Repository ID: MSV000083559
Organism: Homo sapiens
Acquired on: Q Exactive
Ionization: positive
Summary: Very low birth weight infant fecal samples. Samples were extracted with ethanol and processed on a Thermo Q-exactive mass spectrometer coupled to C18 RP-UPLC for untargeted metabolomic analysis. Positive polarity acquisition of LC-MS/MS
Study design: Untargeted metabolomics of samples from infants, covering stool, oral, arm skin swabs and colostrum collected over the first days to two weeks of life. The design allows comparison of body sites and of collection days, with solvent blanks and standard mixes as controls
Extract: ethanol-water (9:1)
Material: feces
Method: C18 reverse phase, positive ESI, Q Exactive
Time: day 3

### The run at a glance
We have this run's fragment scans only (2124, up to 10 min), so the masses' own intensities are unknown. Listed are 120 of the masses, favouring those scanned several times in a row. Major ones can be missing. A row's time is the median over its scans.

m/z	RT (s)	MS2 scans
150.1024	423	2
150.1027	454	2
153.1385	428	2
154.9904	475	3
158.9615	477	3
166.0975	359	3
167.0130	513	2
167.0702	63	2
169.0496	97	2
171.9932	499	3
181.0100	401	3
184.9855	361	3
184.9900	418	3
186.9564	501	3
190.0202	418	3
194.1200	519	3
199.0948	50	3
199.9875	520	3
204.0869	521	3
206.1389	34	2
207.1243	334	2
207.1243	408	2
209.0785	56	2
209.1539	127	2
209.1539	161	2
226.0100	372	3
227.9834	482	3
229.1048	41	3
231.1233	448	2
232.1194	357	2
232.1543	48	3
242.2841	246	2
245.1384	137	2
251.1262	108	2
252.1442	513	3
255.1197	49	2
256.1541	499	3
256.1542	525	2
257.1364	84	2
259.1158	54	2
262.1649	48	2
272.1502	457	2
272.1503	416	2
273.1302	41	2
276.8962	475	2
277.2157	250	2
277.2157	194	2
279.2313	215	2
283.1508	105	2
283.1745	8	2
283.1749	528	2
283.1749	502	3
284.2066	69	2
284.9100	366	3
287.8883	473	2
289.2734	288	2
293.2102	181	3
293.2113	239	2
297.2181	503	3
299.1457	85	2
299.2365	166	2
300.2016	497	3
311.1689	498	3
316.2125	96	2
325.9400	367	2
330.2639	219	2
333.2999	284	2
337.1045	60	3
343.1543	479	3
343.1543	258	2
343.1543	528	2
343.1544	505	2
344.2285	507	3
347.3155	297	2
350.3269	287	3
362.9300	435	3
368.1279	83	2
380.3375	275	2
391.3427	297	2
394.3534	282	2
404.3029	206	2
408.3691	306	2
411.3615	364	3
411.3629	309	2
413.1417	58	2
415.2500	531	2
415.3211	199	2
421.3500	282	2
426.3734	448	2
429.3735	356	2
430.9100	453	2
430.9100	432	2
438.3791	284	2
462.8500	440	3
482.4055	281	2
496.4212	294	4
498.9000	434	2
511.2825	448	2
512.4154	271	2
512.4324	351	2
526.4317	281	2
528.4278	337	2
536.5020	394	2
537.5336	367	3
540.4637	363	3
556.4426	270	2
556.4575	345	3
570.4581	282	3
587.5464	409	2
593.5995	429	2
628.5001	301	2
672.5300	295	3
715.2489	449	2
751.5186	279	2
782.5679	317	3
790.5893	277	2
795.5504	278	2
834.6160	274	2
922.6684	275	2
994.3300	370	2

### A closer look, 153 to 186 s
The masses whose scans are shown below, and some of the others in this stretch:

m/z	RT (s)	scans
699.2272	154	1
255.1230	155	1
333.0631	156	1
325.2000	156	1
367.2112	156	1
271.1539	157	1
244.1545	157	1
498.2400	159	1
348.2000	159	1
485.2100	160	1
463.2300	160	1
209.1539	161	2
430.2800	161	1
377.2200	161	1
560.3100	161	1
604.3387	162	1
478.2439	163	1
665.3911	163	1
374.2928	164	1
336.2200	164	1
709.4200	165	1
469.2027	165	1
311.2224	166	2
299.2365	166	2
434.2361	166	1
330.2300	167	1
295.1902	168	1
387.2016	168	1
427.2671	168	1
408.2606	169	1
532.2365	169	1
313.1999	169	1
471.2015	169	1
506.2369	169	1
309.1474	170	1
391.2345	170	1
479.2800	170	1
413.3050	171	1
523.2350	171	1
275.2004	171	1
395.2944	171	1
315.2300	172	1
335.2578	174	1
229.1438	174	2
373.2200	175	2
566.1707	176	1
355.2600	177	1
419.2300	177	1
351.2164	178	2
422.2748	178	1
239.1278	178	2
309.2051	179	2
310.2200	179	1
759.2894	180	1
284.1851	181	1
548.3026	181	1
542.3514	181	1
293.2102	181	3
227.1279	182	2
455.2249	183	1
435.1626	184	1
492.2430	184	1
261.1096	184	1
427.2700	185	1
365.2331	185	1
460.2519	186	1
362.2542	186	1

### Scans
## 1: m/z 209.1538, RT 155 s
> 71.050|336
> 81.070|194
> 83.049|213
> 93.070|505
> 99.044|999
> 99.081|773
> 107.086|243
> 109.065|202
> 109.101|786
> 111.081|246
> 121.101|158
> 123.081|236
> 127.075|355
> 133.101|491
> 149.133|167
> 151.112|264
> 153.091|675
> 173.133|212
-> C13H21O2+; most likely C13H20O2 as [M+H]+. No structure assigned.
Assigned peaks: 71.050 = C4H7O+ | 81.070 = C6H9+ | 83.049 = C5H7O+ | 93.070 = C7H9+ | 99.044 = C5H7O2+ | 99.081 = C6H11O+ | 107.086 = C8H11+ | 109.065 = C7H9O+ | 109.101 = C8H13+ | 111.081 = C7H11O+ | 121.101 = C9H13+ | 123.081 = C8H11O+ | 127.075 = C7H11O2+ | 133.101 = C10H13+ | 149.133 = C11H17+ | 151.112 = C10H15O+ | 153.091 = C9H13O2+ | 173.133 = C13H17+

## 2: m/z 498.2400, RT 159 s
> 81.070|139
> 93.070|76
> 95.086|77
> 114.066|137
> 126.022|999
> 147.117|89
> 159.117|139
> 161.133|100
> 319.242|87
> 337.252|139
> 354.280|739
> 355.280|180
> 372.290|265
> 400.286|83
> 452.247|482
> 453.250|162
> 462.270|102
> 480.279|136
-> Small ions: 161.133 C12H17+, 159.117 C12H15+, 147.117 C11H15+, 95.086 C7H11+, 93.070 C7H9+, 81.070 C6H9+. No confident formula. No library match.

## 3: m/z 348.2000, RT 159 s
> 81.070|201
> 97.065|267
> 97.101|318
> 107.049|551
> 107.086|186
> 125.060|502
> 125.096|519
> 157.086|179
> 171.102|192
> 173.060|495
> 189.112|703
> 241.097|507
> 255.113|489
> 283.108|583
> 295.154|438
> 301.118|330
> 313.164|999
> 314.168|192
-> C16H30NO7+; most likely C16H26O7 as [M+NH4]+. No structure assigned.
Structure candidates for C16H26O7 [M+NH4]+, most likely first: O=C(O)CCCCCCCC(=O)OC(=O)CCCCCC(=O)O (in silico) 0.11 | not listed 0.89
Assigned peaks: 81.070 = C6H9+ | 97.065 = C6H9O+ | 97.101 = C7H13+ | 107.049 = C7H7O+ | 107.086 = C8H11+ | 125.060 = C7H9O2+ | 125.096 = C8H13O+ | 157.086 = C8H13O3+ | 171.102 = C9H15O3+ | 173.060 = C11H9O2+ | 189.112 = C9H17O4+ | 295.154 = C16H23O5+ | 313.164 = C16H25O6+

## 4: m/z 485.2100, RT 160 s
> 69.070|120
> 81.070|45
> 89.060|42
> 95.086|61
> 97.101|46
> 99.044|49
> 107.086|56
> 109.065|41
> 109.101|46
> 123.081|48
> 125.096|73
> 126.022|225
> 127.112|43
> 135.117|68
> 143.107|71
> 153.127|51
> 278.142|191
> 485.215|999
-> Small ions: 135.117 C10H15+, 109.101 C8H13+, 107.086 C8H11+, 97.101 C7H13+, 95.086 C7H11+, 89.060 C4H9O2+, 81.070 C6H9+, 69.070 C5H9+. Possible markers: 89.060 (polyethylene glycol unit). No confident formula. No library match.

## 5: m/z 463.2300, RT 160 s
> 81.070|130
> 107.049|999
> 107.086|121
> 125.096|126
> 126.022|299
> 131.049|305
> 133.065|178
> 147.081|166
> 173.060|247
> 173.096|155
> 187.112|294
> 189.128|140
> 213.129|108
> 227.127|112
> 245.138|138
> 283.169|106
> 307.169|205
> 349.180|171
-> Tentatively OCC1OC(OC(CCCCc2ccc(O)cc2)CCc2ccc(O)cc2)C(O)C(O)C1O or a related isomer (C25H34O8, [M+H]+).
Assigned peaks: 81.070 = C6H9+ | 107.049 = C7H7O+ | 107.086 = C8H11+ | 125.096 = C8H13O+ | 131.049 = C9H7O+ | 133.065 = C9H9O+ | 147.081 = C10H11O+ | 173.060 = C11H9O2+ | 173.096 = C12H13O+ | 187.112 = C13H15O+ | 189.128 = C13H17O+ | 213.129 = C15H17O+ | 227.127 = C12H19O4+ | 245.138 = C12H21O5+ | 283.169 = C19H23O2+ | 349.180 = C23H25O3+

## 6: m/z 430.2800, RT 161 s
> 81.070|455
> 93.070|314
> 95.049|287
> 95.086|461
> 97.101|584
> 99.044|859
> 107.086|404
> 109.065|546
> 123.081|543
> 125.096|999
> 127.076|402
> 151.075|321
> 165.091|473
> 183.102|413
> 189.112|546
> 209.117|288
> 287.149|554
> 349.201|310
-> C22H40NO7+; most likely C22H36O7 as [M+NH4]+. No structure assigned.
Assigned peaks: 81.070 = C6H9+ | 93.070 = C7H9+ | 95.049 = C6H7O+ | 95.086 = C7H11+ | 97.101 = C7H13+ | 99.044 = C5H7O2+ | 107.086 = C8H11+ | 109.065 = C7H9O+ | 123.081 = C8H11O+ | 125.096 = C8H13O+ | 127.076 = C7H11O2+ | 151.075 = C9H11O2+ | 165.091 = C10H13O2+ | 183.102 = C10H15O3+ | 189.112 = C9H17O4+ | 209.117 = C12H17O3+ | 287.149 = C14H23O6+ | 349.201 = C20H29O5+

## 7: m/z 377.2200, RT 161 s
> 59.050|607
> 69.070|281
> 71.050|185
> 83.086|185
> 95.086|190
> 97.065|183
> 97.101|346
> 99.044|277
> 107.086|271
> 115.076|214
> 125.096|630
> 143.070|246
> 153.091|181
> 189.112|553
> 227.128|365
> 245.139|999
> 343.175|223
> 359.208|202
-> Tentative composition C18H33O8+.
Assigned peaks: 59.050 = C3H7O+ | 69.070 = C5H9+ | 71.050 = C4H7O+ | 83.086 = C6H11+ | 95.086 = C7H11+ | 97.065 = C6H9O+ | 97.101 = C7H13+ | 99.044 = C5H7O2+ | 107.086 = C8H11+ | 115.076 = C6H11O2+ | 125.096 = C8H13O+ | 143.070 = C7H11O3+ | 153.091 = C9H13O2+ | 189.112 = C9H17O4+ | 227.128 = C12H19O4+ | 245.139 = C12H21O5+ | 343.175 = C17H27O7+ | 359.208 = C18H31O7+

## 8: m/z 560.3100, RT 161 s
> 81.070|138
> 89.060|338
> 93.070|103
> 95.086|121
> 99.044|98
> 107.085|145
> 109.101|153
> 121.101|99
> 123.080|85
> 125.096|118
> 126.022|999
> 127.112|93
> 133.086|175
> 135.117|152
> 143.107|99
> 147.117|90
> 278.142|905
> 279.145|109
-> Small ions: 147.117 C11H15+, 143.107 C8H15O2+, 135.117 C10H15+, 121.101 C9H13+, 109.101 C8H13+, 107.085 C8H11+, 95.086 C7H11+, 93.070 C7H9+, 89.060 C4H9O2+, 81.070 C6H9+. Possible markers: 89.060 (polyethylene glycol unit). No confident formula. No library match.

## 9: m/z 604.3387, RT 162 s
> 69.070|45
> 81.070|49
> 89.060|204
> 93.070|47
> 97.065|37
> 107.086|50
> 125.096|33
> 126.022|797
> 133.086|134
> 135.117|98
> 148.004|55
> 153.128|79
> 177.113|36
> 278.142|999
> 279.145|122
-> Small ions: 135.117 C10H15+, 107.086 C8H11+, 89.060 C4H9O2+. Possible markers: 89.060 (polyethylene glycol unit). No confident formula. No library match.

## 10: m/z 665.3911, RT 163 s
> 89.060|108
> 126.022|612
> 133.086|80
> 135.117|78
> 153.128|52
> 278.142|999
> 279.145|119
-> Small ions: 135.117 C10H15+, 89.060 C4H9O2+. No confident formula. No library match.

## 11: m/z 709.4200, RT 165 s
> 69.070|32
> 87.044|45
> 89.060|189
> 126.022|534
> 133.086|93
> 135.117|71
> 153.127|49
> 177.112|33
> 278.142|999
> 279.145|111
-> Small ions: 135.117 C10H15+, 89.060 C4H9O2+. Possible markers: 89.060 (polyethylene glycol unit). No confident formula. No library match.

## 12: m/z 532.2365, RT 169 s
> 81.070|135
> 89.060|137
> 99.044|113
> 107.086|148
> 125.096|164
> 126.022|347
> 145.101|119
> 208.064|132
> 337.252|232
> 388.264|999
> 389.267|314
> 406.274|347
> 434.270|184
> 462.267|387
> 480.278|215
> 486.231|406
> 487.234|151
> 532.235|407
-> Losses from the precursor: CH2O2 to 486.231. Small ions: 145.101 C11H13+, 107.086 C8H11+, 89.060 C4H9O2+, 81.070 C6H9+. No confident formula. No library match.

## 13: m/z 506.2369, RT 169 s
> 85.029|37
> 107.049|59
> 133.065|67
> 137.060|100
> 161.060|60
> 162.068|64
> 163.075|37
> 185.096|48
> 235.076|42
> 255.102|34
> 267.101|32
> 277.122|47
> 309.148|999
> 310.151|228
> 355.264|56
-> C26H36NO9+; most likely C26H32O9 as [M+NH4]+. No structure assigned.
Assigned peaks: 107.049 = C7H7O+ | 133.065 = C9H9O+ | 137.060 = C8H9O2+ | 161.060 = C10H9O2+ | 185.096 = C13H13O+ | 235.076 = C16H11O2+ | 277.122 = C19H17O2+ | 309.148 = C20H21O3+ | 355.264 = C24H35O2+

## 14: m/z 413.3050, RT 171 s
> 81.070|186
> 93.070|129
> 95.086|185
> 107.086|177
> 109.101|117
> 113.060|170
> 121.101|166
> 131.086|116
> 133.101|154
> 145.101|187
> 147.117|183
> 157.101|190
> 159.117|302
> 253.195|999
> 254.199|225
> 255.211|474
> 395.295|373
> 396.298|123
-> Ion formula C27H41O3+; adduct and structure open.
Assigned peaks: 81.070 = C6H9+ | 93.070 = C7H9+ | 95.086 = C7H11+ | 107.086 = C8H11+ | 109.101 = C8H13+ | 113.060 = C6H9O2+ | 121.101 = C9H13+ | 131.086 = C10H11+ | 133.101 = C10H13+ | 145.101 = C11H13+ | 147.117 = C11H15+ | 157.101 = C12H13+ | 159.117 = C12H15+ | 253.195 = C19H25+ | 255.211 = C19H27+ | 395.295 = C27H39O2+

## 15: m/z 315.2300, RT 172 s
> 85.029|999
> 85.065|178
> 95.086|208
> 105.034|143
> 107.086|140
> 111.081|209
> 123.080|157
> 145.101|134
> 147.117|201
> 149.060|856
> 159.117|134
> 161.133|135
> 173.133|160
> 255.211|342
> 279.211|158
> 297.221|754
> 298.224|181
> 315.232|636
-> Ion formula C21H31O2+; adduct and structure open.
Structure candidates, most likely first: 16-Dehydropregnenolone, CC(=O)C1=CCC2C3CC=C4CC(O)CCC4(C)C3CCC12C as [M+H]+ 0.26 | CC(=O)C1CCC23CC12CCC1C3CCC2CC(=O)CCC21C as [M+H]+ 0.05 | C=C1CCC(O)CC1=CC=C1CCCC2(C)C(C(C)=O)CCC12 as [M+H]+ 0.05 | 21-Hydroxypregnenolone, CC12CCC(O)CC1=CCC1C2CCC2(C)C(C(=O)CO)CCC12 as [M+H-H2O]+ 0.04 | CC(=O)C1=CCC2(C)C(CCC3C4CCC(=O)C4(C)CCC32)C1 as [M+H]+ 0.03 | not listed 0.57
Assigned peaks: 85.029 = C4H5O2+ | 85.065 = C5H9O+ | 95.086 = C7H11+ | 105.034 = C7H5O+ | 107.086 = C8H11+ | 111.081 = C7H11O+ | 123.080 = C8H11O+ | 145.101 = C11H13+ | 147.117 = C11H15+ | 149.060 = C9H9O2+ | 159.117 = C12H15+ | 161.133 = C12H17+ | 173.133 = C13H17+ | 255.211 = C19H27+ | 279.211 = C21H27+ | 297.221 = C21H29O+ | 315.232 = precursor

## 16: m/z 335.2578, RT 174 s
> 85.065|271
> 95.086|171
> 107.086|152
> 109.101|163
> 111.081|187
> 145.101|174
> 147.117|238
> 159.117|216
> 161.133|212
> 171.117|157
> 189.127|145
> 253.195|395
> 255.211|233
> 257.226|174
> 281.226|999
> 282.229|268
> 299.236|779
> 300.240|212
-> Ion formula C21H35O3+; adduct and structure open.
Assigned peaks: 85.065 = C5H9O+ | 95.086 = C7H11+ | 107.086 = C8H11+ | 109.101 = C8H13+ | 111.081 = C7H11O+ | 145.101 = C11H13+ | 147.117 = C11H15+ | 159.117 = C12H15+ | 161.133 = C12H17+ | 171.117 = C13H15+ | 189.127 = C13H17O+ | 253.195 = C19H25+ | 255.211 = C19H27+ | 257.226 = C19H29+ | 281.226 = C21H29+ | 299.236 = C21H31O+

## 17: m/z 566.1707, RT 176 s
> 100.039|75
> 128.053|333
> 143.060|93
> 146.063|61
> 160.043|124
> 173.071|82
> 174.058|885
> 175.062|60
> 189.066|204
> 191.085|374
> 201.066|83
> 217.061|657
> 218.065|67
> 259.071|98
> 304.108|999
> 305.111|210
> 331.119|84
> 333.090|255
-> C27H28N5O7S+; most likely C27H27N5O7S as [M+H]+. No structure assigned.
Assigned peaks: 100.039 = C4H6NO2+ | 128.053 = C6H10NS+ | 143.060 = C9H7N2+ | 146.063 = C6H12NOS+ | 160.043 = C6H10NO2S+ | 173.071 = C10H9N2O+ | 174.058 = C7H12NO2S+ | 189.066 = C10H9N2O2+

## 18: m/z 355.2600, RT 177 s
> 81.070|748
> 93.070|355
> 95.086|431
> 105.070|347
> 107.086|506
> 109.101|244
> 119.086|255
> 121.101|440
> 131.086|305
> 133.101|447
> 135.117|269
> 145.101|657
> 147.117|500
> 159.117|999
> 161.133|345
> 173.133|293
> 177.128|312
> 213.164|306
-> Ion formula C24H35O2+; adduct and structure open. Class: Steroids and steroid derivatives.
Structure candidates for C24H38O4 [M+H-2H2O]+, most likely first: Apocholic acid, CC(CCC(=O)O)C1CCC2=C3CCC4CC(O)CCC4(C)C3CC(O)C21C 0.33 | CC(CCC(=O)O)C1CCC2C3C(O)CC4CCC=CC4(C)C3CC(O)C12C 0.11 | not listed 0.56
Assigned peaks: 81.070 = C6H9+ | 93.070 = C7H9+ | 95.086 = C7H11+ | 105.070 = C8H9+ | 107.086 = C8H11+ | 109.101 = C8H13+ | 119.086 = C9H11+ | 121.101 = C9H13+ | 131.086 = C10H11+ | 133.101 = C10H13+ | 135.117 = C10H15+ | 145.101 = C11H13+ | 147.117 = C11H15+ | 159.117 = C12H15+ | 161.133 = C12H17+ | 173.133 = C13H17+ | 177.128 = C12H17O+ | 213.164 = C16H21+

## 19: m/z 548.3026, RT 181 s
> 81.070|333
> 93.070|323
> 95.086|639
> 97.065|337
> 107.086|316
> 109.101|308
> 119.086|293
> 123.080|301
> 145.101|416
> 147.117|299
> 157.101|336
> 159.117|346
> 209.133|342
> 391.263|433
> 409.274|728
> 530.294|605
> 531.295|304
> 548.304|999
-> Ion formula C30H46NO6S+; adduct and structure open.
Assigned peaks: 81.070 = C6H9+ | 93.070 = C7H9+ | 95.086 = C7H11+ | 97.065 = C6H9O+ | 107.086 = C8H11+ | 109.101 = C8H13+ | 119.086 = C9H11+ | 123.080 = C8H11O+ | 145.101 = C11H13+ | 147.117 = C11H15+ | 157.101 = C12H13+ | 159.117 = C12H15+ | 209.133 = C16H17+ | 391.263 = C27H35O2+ | 409.274 = C27H37O3+ | 530.294 = C30H44NO5S+ | 548.304 = precursor

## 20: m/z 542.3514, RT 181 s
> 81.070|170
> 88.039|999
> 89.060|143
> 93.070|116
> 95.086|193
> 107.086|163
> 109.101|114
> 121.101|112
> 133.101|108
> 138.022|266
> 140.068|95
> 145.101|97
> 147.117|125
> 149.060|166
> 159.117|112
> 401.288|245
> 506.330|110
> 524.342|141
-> C29H52NO6S+; most likely C29H51NO6S as [M+H]+. No structure assigned.
Assigned peaks: 81.070 = C6H9+ | 88.039 = C3H6NO2+ | 93.070 = C7H9+ | 95.086 = C7H11+ | 107.086 = C8H11+ | 109.101 = C8H13+ | 121.101 = C9H13+ | 133.101 = C10H13+ | 138.022 = C3H8NO3S+ | 145.101 = C11H13+ | 147.117 = C11H15+ | 149.060 = C9H9O2+ | 159.117 = C12H15+ | 506.330 = C29H48NO4S+ | 524.342 = C29H50NO5S+

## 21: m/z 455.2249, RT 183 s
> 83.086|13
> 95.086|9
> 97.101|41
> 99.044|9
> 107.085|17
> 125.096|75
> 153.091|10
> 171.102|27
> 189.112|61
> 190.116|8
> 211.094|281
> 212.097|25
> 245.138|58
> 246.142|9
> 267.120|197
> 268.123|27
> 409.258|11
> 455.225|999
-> Tentative composition C21H36NaO9+.
Assigned peaks: 83.086 = C6H11+ | 97.101 = C7H13+ | 107.085 = C8H11+ | 125.096 = C8H13O+ | 171.102 = C9H15O3+ | 189.112 = C9H17O4+ | 211.094 = C9H16NaO4+ | 245.138 = C12H21O5+ | 267.120 = C12H20NaO5+ | 455.225 = precursor

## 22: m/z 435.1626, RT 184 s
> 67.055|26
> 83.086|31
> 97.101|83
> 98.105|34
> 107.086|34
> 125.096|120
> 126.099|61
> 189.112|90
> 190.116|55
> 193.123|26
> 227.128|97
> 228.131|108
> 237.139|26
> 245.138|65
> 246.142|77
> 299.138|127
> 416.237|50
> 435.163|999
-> C20H28NaO9+; most likely C20H28O9 as [M+Na]+. No structure assigned. Another ion of the same compound would help confirm this.
Assigned peaks: 67.055 = C5H7+ | 83.086 = C6H11+ | 97.101 = C7H13+ | 107.086 = C8H11+ | 125.096 = C8H13O+ | 189.112 = C9H17O4+ | 193.123 = C12H17O2+ | 227.128 = C12H19O4+ | 245.138 = C12H21O5+ | 246.142 = C19H18+• | 435.163 = precursor

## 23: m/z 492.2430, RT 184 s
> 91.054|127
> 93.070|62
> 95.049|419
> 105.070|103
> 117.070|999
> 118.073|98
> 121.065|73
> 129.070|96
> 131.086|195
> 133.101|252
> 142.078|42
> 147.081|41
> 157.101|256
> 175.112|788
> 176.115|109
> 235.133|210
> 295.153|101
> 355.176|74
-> C22H38NO11+; most likely C22H34O11 as [M+NH4]+. No structure assigned.
Assigned peaks: 91.054 = C7H7+ | 93.070 = C7H9+ | 95.049 = C6H7O+ | 105.070 = C8H9+ | 117.070 = C9H9+ | 121.065 = C8H9O+ | 129.070 = C10H9+ | 131.086 = C10H11+ | 133.101 = C10H13+ | 147.081 = C10H11O+ | 157.101 = C12H13+ | 175.112 = C12H15O+ | 235.133 = C14H19O3+ | 295.153 = C16H23O5+ | 355.176 = C18H27O7+

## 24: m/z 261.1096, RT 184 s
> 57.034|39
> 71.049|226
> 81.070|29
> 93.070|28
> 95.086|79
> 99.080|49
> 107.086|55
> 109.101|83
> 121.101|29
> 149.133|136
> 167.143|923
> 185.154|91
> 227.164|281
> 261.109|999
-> Ion formula C13H18NaO4+; adduct and structure open. Another ion of the same compound would help confirm this.

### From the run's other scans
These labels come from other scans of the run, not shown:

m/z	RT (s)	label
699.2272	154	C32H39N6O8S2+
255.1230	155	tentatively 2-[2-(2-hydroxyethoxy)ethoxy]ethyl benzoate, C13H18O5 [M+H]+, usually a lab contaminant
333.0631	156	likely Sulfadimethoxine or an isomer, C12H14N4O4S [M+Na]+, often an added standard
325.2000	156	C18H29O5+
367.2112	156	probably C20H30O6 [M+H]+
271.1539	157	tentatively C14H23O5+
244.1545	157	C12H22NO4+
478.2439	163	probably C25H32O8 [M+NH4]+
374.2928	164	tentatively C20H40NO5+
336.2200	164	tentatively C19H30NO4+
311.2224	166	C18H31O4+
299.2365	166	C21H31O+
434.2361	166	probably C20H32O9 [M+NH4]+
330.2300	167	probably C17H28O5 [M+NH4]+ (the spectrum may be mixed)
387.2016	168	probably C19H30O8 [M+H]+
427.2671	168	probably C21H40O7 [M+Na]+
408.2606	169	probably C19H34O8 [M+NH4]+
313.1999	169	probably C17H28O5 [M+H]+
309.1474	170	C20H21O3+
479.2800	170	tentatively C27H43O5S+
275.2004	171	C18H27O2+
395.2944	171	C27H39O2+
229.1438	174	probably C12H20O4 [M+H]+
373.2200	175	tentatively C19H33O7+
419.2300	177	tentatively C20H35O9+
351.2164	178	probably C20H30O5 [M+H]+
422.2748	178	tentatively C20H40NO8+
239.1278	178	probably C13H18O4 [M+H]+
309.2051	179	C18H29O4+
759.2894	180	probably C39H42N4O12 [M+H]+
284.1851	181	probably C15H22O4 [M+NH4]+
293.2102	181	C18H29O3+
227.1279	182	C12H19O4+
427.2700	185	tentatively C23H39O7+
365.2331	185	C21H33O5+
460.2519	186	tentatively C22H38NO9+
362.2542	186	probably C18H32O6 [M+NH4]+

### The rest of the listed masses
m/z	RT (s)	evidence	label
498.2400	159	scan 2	unknown
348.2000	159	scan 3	probably C16H26O7 [M+NH4]+
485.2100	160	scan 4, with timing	probably [M+Na]+ of the molecule that gives 463.2300 (C25H34O8)
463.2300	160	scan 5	tentatively OCC1OC(OC(CCCCc2ccc(O)cc2)CCc2ccc(O)cc2)C(O)C(O)C1O or an isomer, C25H34O8 [M+H]+
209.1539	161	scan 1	probably C13H20O2 [M+H]+
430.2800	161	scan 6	probably C22H36O7 [M+NH4]+
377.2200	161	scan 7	tentatively C18H33O8+
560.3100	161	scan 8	unknown
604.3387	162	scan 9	unknown
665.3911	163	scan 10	unknown
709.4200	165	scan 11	unknown
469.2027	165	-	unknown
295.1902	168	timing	probably [M+H-H2O]+ of the molecule that gives 313.1999 (C17H28O5)
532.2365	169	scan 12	unknown
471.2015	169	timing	probably [M+H-H2O]+ of the molecule that gives 506.2369 (C26H32O9)
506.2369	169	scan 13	probably C26H32O9 [M+NH4]+
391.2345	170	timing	probably [M+H]+ of the molecule that gives 408.2606 (C19H34O8)
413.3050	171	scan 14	C27H41O3+
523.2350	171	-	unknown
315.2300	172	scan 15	C21H31O2+
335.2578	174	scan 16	C21H35O3+
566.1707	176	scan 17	probably C27H27N5O7S [M+H]+
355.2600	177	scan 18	C24H35O2+
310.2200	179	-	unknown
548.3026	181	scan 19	C30H46NO6S+
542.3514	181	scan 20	probably C29H51NO6S [M+H]+
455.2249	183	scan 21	tentatively C21H36NaO9+
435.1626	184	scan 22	probably C20H28O9 [M+Na]+
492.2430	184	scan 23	probably C22H34O11 [M+NH4]+
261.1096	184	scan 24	probably C13H18NaO4+

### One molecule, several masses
- At 160 s, 2 masses probably come from one molecule, tentatively OCC1OC(OC(CCCCc2ccc(O)cc2)CCc2ccc(O)cc2)C(O)C(O)C1O or an isomer (C25H34O8): 463.2300 [M+H]+ and 485.2100 [M+Na]+.
- At 169 s, 2 masses probably come from one molecule, C19H34O8: 408.2606 [M+NH4]+ and 391.2345 [M+H]+.
- At 169 s, 2 masses probably come from one molecule, C17H28O5: 313.1999 [M+H]+ and 295.1902 [M+H-H2O]+.
- At 169 s, 2 masses probably come from one molecule, C26H32O9: 506.2369 [M+NH4]+ and 471.2015 [M+H-H2O]+.